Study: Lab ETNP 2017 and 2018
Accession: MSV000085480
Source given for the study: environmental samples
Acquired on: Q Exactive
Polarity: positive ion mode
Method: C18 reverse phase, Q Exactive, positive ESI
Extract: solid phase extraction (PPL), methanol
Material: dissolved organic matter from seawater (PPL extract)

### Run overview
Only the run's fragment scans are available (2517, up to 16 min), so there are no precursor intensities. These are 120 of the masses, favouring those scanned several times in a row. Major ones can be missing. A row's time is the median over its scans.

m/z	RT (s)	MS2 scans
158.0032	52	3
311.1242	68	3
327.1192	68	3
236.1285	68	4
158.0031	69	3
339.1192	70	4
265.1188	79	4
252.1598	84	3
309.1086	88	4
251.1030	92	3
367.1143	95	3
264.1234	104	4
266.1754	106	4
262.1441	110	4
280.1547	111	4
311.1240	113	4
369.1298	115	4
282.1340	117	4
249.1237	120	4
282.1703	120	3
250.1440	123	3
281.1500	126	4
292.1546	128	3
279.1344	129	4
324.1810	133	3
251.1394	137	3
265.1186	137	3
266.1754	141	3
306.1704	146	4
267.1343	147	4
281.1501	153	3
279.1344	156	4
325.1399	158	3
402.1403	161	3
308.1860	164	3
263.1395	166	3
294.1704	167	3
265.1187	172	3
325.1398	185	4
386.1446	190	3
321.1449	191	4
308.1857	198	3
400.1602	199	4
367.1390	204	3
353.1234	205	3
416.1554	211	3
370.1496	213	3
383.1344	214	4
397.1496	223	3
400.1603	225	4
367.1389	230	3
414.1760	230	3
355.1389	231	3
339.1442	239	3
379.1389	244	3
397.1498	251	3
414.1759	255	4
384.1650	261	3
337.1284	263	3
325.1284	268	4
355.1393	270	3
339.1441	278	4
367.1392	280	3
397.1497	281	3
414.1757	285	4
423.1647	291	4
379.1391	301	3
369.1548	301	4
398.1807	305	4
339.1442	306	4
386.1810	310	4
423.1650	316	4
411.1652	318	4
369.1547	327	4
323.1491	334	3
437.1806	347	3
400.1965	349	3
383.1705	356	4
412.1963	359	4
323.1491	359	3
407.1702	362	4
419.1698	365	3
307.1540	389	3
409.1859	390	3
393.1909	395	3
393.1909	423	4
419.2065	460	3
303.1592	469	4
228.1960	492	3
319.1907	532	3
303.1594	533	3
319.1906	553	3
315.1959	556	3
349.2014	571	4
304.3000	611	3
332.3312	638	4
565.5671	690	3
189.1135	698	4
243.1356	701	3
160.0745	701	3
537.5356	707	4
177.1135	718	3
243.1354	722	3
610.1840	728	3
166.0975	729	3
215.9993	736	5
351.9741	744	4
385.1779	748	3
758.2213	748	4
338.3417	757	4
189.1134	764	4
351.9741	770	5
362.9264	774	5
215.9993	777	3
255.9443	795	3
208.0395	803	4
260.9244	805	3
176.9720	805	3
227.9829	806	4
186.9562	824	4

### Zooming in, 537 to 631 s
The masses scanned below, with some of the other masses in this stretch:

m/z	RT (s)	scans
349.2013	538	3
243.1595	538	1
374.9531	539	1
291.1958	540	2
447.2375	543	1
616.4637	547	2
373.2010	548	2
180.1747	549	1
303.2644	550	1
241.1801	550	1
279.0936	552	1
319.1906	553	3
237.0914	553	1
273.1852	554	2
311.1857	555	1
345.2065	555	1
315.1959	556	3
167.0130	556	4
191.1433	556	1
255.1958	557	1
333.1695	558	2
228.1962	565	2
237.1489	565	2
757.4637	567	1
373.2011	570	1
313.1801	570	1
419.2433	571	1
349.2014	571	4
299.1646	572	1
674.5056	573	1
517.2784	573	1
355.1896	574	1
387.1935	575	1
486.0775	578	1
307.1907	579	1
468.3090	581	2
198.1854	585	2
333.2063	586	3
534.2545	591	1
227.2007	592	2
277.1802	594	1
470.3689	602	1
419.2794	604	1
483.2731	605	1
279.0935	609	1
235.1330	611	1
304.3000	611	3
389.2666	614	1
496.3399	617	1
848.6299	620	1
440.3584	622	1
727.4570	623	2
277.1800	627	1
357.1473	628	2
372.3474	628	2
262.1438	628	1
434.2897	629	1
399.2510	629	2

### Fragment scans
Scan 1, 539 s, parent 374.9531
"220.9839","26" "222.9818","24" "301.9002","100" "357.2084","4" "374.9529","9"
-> Formula candidates: C16H9BrClN2O2+, score 0.59. If right, neutral C16H8BrClN2O2, [M+H]+. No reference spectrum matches.

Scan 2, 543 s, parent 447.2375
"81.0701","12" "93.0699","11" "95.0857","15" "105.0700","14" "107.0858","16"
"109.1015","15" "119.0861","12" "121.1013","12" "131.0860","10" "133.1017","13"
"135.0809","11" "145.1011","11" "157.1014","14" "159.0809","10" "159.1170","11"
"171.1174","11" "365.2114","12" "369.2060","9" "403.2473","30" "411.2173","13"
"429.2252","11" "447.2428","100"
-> Precursor loses 2 H2O to 411.2173, CO2 to 403.2473. Formula candidates: C25H35O7+, score 0.89. If right, neutral C25H34O7, [M+H]+. Under C25H35O7+: fragment formulas: 411.2173 C25H31O5+, 403.2473 C24H35O5+, 369.2060 C23H29O4+, 365.2114 C24H29O3+, 171.1174 C13H15+, 159.1170 C12H15+, 159.0809 C11H11O+, 157.1014 C12H13+, 145.1011 C11H13+, 135.0809 C9H11O+, 133.1017 C10H13+, 131.0860 C10H11+, 121.1013 C9H13+, 119.0861 C9H11+, 109.1015 C8H13+, 107.0858 C8H11+, 105.0700 C8H9+, 95.0857 C7H11+, 93.0699 C7H9+, 81.0701 C6H9+. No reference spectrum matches. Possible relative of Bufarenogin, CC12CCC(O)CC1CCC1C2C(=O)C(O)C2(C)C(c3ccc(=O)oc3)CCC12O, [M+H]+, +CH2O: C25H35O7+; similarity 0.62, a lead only.

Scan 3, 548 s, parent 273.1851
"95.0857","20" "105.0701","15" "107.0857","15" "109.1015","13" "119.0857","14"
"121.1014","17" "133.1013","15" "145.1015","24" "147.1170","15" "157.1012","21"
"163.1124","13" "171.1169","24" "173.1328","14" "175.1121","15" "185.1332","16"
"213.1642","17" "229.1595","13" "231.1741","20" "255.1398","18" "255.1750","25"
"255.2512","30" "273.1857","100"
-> The ion is C18H25O2+. (p = 0.99).
Peak formulas, by exact mass: 95.0857: C7H11+ | 105.0701: C8H9+ | 107.0857: C8H11+ | 109.1015: C8H13+ | 119.0857: C9H11+ | 121.1014: C9H13+ | 133.1013: C10H13+ | 145.1015: C11H13+ | 147.1170: C11H15+ | 157.1012: C12H13+ | 163.1124: C11H15O+ | 171.1169: C13H15+ | 173.1328: C13H17+ | 175.1121: C12H15O+ (loss of C6H10O) | 185.1332: C14H17+ (loss of C4H8O2) | 213.1642: C16H21+ (loss of C2H4O2) | 229.1595: C16H21O+ (loss of C2H4O) | 231.1741: C16H23O+ (loss of C2H2O) | 255.1750: C18H23O+ (loss of H2O) | 273.1857: C18H25O2+ (precursor)

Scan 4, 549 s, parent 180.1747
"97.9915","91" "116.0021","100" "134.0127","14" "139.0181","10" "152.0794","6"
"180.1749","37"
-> The ion is C12H22N+. This scan alone may not settle the call. Much of the strong signal is not assigned to this ion.

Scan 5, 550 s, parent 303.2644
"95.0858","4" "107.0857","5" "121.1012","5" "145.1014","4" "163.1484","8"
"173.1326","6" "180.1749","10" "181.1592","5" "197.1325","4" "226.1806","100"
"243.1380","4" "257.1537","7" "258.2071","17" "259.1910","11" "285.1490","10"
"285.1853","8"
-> Tentative composition C16H35N2O3+. (p = 0.60).
Peak formulas, by exact mass: 95.0858: C7H11+ | 107.0857: C8H11+ | 121.1012: C9H13+ | 145.1014: C11H13+ | 163.1484: C12H19+ | 226.1806: C13H24NO2+ | 258.2071: C14H28NO3+ (loss of C2H7N)

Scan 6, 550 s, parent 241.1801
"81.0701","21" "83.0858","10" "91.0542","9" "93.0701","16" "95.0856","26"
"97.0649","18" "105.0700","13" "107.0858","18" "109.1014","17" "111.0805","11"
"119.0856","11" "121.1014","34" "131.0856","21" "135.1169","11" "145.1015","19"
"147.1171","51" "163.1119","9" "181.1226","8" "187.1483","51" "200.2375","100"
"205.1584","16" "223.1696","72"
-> The ion is C14H25O3+. (p = 0.98).
Peak formulas, by exact mass: 81.0701: C6H9+ | 83.0858: C6H11+ | 91.0542: C7H7+ | 93.0701: C7H9+ | 95.0856: C7H11+ | 97.0649: C6H9O+ | 105.0700: C8H9+ | 107.0858: C8H11+ | 109.1014: C8H13+ | 111.0805: C7H11O+ | 119.0856: C9H11+ | 121.1014: C9H13+ | 131.0856: C10H11+ | 135.1169: C10H15+ | 145.1015: C11H13+ | 147.1171: C11H15+ | 163.1119: C11H15O+ | 181.1226: C11H17O2+ (loss of C3H8O) | 187.1483: C14H19+ (loss of 3 H2O) | 205.1584: C14H21O+ (loss of 2 H2O) | 223.1696: C14H23O2+ (loss of H2O)

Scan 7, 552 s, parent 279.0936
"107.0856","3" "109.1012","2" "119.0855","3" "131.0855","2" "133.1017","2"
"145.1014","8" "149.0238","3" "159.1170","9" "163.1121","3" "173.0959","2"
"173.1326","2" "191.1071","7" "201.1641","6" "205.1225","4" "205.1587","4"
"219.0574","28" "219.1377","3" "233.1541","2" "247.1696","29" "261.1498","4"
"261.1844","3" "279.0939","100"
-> The ion is C18H16OP+.

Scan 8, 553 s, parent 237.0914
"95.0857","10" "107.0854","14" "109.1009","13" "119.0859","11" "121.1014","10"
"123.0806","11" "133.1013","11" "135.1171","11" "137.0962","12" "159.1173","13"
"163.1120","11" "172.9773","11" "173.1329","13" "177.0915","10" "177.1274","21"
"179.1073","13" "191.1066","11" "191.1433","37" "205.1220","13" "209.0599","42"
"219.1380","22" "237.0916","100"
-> Ion C16H13O2+, likely [M+H]+ of C16H12O2; structure open.

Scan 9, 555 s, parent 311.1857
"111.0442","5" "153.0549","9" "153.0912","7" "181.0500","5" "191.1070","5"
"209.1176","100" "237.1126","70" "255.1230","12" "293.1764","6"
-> Ion C17H27O5+, likely [M+H]+ of C17H26O5; structure open. (p = 0.83).
Peak formulas, by exact mass: 111.0442: C6H7O2+ | 153.0549: C8H9O3+ | 153.0912: C9H13O2+ | 181.0500: C9H9O4+ | 191.1070: C12H15O2+ | 209.1176: C12H17O3+ | 237.1126: C13H17O4+ (loss of C4H10O) | 255.1230: C13H19O5+ (loss of C4H8)

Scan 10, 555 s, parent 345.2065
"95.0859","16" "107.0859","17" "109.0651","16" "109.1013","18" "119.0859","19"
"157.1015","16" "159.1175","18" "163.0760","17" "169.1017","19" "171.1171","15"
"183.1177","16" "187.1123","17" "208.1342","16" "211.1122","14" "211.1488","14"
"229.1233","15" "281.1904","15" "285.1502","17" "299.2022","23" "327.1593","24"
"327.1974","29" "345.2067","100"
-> The ion is C21H29O4+. (p = 0.99).
Peak formulas, by exact mass: 95.0859: C7H11+ | 107.0859: C8H11+ | 109.0651: C7H9O+ | 109.1013: C8H13+ | 119.0859: C9H11+ | 157.1015: C12H13+ | 159.1175: C12H15+ | 163.0760: C10H11O2+ | 169.1017: C13H13+ | 171.1171: C13H15+ | 183.1177: C14H15+ | 187.1123: C13H15O+ | 211.1122: C15H15O+ | 211.1488: C16H19+ | 229.1233: C15H17O2+ | 281.1904: C20H25O+ (loss of CH2O2 + H2O) | 345.2067: C21H29O4+ (precursor)
Possible structures (probability): CC1=C2C(O)C(=O)OC3CC4C(C)(C)C(=O)C=CC4(C)C(CC1)C23C as [M+H]+, p=4% | C=C1C(=O)C23CCC1CC2C1(CCCC)C(=O)OCC(C)C1CC3=O as [M+H]+, p=4% | 17,21-dihydroxy-5beta-pregnane-3,11,20-trione, CC12CCC(=O)CC1CCC1C2C(=O)CC2(C)C1CCC2(O)C(=O)CO as [M+H-H2O]+, p=4% | something else, p=88%

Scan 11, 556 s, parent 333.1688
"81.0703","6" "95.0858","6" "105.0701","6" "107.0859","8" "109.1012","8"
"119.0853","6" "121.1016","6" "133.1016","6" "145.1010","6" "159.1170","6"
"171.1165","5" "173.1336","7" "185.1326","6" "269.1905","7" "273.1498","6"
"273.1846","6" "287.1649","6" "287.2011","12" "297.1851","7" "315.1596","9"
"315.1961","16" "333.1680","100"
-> Precursor loses H2O to 315.1596, C6H10O5 to 171.1165. Fragments with one fitting formula: 171.1165 C13H15+, 159.1170 C12H15+, 145.1010 C11H13+, 133.1016 C10H13+, 121.1016 C9H13+, 119.0853 C9H11+, 109.1012 C8H13+, 107.0859 C8H11+, 105.0701 C8H9+, 95.0858 C7H11+, 81.0703 C6H9+. Formula: undetermined. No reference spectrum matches.

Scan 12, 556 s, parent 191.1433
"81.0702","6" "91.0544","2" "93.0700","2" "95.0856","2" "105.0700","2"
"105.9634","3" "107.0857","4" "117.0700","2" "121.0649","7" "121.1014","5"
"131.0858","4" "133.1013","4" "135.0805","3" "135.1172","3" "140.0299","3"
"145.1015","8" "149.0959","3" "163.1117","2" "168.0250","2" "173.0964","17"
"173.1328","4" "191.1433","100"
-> The ion is C13H19O+. (p = 1.00).
Peak formulas, by exact mass: 81.0702: C6H9+ | 91.0544: C7H7+ | 93.0700: C7H9+ (loss of C6H10O) | 95.0856: C7H11+ (loss of C6H8O) | 105.0700: C8H9+ (loss of C5H10O) | 107.0857: C8H11+ (loss of C5H8O) | 117.0700: C9H9+ (loss of C4H10O) | 121.0649: C8H9O+ (loss of C5H10) | 121.1014: C9H13+ (loss of C4H6O) | 131.0858: C10H11+ (loss of C3H8O) | 133.1013: C10H13+ (loss of C3H6O) | 135.0805: C9H11O+ (loss of C4H8) | 135.1172: C10H15+ (loss of C3H4O) | 145.1015: C11H13+ (loss of C2H6O) | 149.0959: C10H13O+ (loss of C3H6) | 163.1117: C11H15O+ (loss of C2H4) | 173.1328: C13H17+ (loss of H2O) | 191.1433: C13H19O+ (precursor)

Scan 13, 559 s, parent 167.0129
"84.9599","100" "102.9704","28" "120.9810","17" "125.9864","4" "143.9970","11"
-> Likely inorganic or metal-containing ion. (p = 0.80)

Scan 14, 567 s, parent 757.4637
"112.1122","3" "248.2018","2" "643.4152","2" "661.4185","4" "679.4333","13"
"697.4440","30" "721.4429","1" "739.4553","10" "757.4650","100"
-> Ion C42H65N2O10+, likely [M+H]+ of C42H64N2O10; structure open. (p = 0.74).
Peak formulas, by exact mass: 112.1122: C7H14N+ | 248.2018: C16H26NO+ | 643.4152: C33H59N2O10+ | 661.4185: C37H59NO9+• | 679.4333: C40H59N2O7+ (loss of C2H6O3) | 697.4440: C40H61N2O8+ (loss of C2H4O2) | 721.4429: C42H61N2O8+ (loss of 2 H2O) | 739.4553: C42H63N2O9+ (loss of H2O) | 757.4650: C42H65N2O10+ (precursor)
Possible structures for C42H64N2O10 [M+H]+ (probability): CNCCNCC1(O)C2OC(=O)C=C2C2C(CC3(O)C2(C)CCC2C3(O)CC3CC(C(C)C4CCCC4)CCC4C(O)CCC2(C=O)C34OC(C)=O)C1O (in silico), p=5% | CNCCNCC1(O)C2OC(=O)C=C2C2C(CC3(OC(C)=O)C2(C)CCC2C3(O)CC3CC(C(C)C4CCCC4)CCC4C(O)CCC2(C=O)C34O)C1O (in silico), p=3% | CNCCNCC1(O)C2OC(=O)C=C2C2C(CC3(O)C2(C)CCC2C3(O)CC3CC(C(C)C4CCCC4)CCC4C(OC(C)=O)CCC2(C=O)C34O)C1O (in silico), p=3% | something else, p=89%

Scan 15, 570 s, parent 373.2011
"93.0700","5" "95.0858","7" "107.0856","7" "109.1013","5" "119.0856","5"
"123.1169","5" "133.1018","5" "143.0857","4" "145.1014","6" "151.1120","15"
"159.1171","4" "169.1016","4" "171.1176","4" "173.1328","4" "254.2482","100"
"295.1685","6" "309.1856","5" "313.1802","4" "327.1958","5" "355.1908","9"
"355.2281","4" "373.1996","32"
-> The ion is C22H29O5+. Much of the strong signal is not assigned to this ion.

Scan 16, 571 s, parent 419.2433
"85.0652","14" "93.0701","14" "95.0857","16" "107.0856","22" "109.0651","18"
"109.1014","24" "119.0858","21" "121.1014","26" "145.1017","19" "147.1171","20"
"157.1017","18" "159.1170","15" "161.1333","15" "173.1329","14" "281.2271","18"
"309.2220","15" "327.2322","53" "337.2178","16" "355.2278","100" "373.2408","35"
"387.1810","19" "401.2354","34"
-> [M+H]+ of C24H34O6; a weak lead is CC(C)C1=CC23CCC4C(C)(C(=O)O)CCCC4(C)C2CC1C(C(=O)O)C3C(=O)O or something close to it. (p = 0.51).
Peak formulas, by exact mass: 85.0652: C5H9O+ | 93.0701: C7H9+ | 95.0857: C7H11+ | 107.0856: C8H11+ | 109.0651: C7H9O+ | 109.1014: C8H13+ | 119.0858: C9H11+ | 121.1014: C9H13+ | 145.1017: C11H13+ | 147.1171: C11H15+ | 157.1017: C12H13+ | 159.1170: C12H15+ | 161.1333: C12H17+ | 173.1329: C13H17+ | 281.2271: C21H29+ | 309.2220: C22H29O+ | 327.2322: C22H31O2+ (loss of C2H4O4) | 355.2278: C23H31O3+ (loss of CH2O2 + H2O)
Possible structures for C24H34O6 [M+H]+ (probability): CC(C)C1=CC23CCC4C(C)(C(=O)O)CCCC4(C)C2CC1C(C(=O)O)C3C(=O)O, p=37% | CC(C)C1=CC23CCC4C(C)(C(=O)O)CCCC4(C)C2CC1C(OC=O)C3C(=O)O, p=8% | CC(C)C12C=C3C(CC4C(C)(C(=O)O)CCCC4(C)C3CC1)C(C(=O)O)C2C(=O)O, p=5% | something else, p=50%

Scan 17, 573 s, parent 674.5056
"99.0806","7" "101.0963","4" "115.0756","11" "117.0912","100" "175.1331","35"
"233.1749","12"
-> Likely PPG (11), CC(O)COC(C)COC(C)COC(C)COC(C)COC(C)COC(C)COC(C)COC(C)COC(C)COC(C)CO (C33H68O12, [M+NH4]+). (p = 0.71). Likely class: Organooxygen compounds.
Peak formulas, by exact mass: 99.0806: C6H11O+ | 101.0963: C6H13O+ | 115.0756: C6H11O2+ | 117.0912: C6H13O2+ | 175.1331: C9H19O3+ | 233.1749: C12H25O4+
Possible structures for C33H68O12 [M+NH4]+ (probability): PPG (11), CC(O)COC(C)COC(C)COC(C)COC(C)COC(C)COC(C)COC(C)COC(C)COC(C)COC(C)CO, p=71% | something else, p=29%

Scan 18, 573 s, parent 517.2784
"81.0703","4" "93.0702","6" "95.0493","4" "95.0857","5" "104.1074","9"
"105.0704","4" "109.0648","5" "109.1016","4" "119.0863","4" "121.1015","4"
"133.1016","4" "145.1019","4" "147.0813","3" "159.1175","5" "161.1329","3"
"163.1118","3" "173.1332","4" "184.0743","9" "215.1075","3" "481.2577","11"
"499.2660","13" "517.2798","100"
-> Precursor loses 2 H2O to 481.2577. Fragments with one fitting formula: 173.1332 C13H17+, 163.1118 C11H15O+, 161.1329 C12H17+, 133.1016 C10H13+, 121.1015 C9H13+, 109.1016 C8H13+, 109.0648 C7H9O+, 105.0704 C8H9+, 104.1074 C5H14NO+, 95.0857 C7H11+, 95.0493 C6H7O+, 93.0702 C7H9+, 81.0703 C6H9+. Possible markers: 104.1074 (choline). Formula: undetermined. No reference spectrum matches.

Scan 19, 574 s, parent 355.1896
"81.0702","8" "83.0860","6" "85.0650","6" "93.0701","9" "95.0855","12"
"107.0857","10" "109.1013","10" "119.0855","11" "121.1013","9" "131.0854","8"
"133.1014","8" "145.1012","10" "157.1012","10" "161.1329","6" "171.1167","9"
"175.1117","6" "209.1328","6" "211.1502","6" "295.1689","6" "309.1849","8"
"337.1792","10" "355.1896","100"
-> Tentative composition C20H28NaO4+. This ion alone may not settle the call. (p = 0.80).
Peak formulas, by exact mass: 81.0702: C6H9+ | 83.0860: C6H11+ | 85.0650: C5H9O+ | 93.0701: C7H9+ | 95.0855: C7H11+ | 107.0857: C8H11+ | 109.1013: C8H13+ | 119.0855: C9H11+ | 121.1013: C9H13+ | 131.0854: C10H11+ | 133.1014: C10H13+ | 145.1012: C11H13+ | 157.1012: C12H13+ | 161.1329: C12H17+ | 171.1167: C13H15+ | 175.1117: C12H15O+ | 209.1328: C16H17+ | 295.1689: C20H23O2+ | 355.1896: C20H28NaO4+ (precursor)

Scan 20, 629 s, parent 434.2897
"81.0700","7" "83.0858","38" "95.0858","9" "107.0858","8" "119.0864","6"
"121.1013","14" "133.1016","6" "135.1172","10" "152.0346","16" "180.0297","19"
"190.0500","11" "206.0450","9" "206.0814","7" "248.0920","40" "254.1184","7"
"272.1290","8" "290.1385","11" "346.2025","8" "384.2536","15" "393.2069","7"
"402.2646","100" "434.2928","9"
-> Tentative composition C25H40NO5+. (p = 0.58).
Peak formulas, by exact mass: 81.0700: C6H9+ | 83.0858: C6H11+ | 95.0858: C7H11+ | 107.0858: C8H11+ | 119.0864: C9H11+ | 121.1013: C9H13+ | 133.1016: C10H13+ | 135.1172: C10H15+ | 152.0346: C7H6NO3+ | 180.0297: C8H6NO4+ | 190.0500: C10H8NO3+ | 206.0450: C10H8NO4+ | 206.0814: C11H12NO3+ | 248.0920: C13H14NO4+ | 290.1385: C16H20NO4+ | 346.2025: C20H28NO4+ (loss of C5H12O) | 384.2536: C24H34NO3+ | 402.2646: C24H36NO4+ (loss of CH4O) | 434.2928: C25H40NO5+ (precursor)

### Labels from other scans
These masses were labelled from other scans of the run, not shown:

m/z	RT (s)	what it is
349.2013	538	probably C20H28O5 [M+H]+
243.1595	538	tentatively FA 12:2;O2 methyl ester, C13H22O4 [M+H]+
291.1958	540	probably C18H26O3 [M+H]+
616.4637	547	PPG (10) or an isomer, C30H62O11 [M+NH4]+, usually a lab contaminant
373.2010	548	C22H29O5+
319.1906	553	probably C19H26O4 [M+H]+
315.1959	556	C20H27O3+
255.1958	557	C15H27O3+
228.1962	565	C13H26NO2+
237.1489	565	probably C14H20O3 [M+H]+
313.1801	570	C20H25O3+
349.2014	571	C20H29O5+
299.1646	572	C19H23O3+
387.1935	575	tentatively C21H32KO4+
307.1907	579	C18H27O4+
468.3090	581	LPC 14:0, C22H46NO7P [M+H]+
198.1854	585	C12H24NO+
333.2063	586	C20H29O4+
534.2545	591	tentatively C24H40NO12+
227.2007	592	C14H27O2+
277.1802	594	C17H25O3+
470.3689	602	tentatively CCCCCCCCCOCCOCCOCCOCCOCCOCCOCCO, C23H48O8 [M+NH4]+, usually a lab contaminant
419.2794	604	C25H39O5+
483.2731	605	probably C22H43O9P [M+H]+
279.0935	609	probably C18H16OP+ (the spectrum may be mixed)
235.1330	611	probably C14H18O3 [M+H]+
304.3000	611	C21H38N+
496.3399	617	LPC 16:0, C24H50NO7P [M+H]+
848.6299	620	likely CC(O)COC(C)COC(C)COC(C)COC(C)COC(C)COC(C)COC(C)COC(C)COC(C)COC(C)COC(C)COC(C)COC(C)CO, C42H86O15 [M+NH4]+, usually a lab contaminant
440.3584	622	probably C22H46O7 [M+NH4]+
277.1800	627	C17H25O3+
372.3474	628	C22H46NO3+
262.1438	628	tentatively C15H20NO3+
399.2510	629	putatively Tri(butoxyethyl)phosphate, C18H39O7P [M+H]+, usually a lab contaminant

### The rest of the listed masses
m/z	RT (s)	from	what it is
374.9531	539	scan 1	unknown
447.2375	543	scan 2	unknown
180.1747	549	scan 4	probably C12H22N+ (the spectrum may be mixed)
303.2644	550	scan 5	tentatively C16H35N2O3+
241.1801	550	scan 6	C14H25O3+
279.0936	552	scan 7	probably C18H16OP+
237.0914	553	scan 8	probably C16H12O2 [M+H]+
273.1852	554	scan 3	C18H25O2+
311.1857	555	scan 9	probably C17H26O5 [M+H]+
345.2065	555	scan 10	C21H29O4+
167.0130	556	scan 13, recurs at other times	probably an inorganic or metal-containing ion (perhaps background, or a peak's tail)
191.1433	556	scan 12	C13H19O+
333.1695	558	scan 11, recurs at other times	unknown (perhaps background, or a peak's tail)
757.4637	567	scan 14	probably C42H64N2O10 [M+H]+
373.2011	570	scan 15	probably C22H29O5+ (the spectrum may be mixed)
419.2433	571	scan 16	tentatively CC(C)C1=CC23CCC4C(C)(C(=O)O)CCCC4(C)C2CC1C(C(=O)O)C3C(=O)O or an isomer, C24H34O6 [M+H]+
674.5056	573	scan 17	likely PPG (11), C33H68O12 [M+NH4]+, usually a lab contaminant
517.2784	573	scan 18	unknown
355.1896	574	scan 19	tentatively C20H28NaO4+
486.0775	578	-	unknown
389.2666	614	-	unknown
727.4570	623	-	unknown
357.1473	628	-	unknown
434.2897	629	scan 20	tentatively C25H40NO5+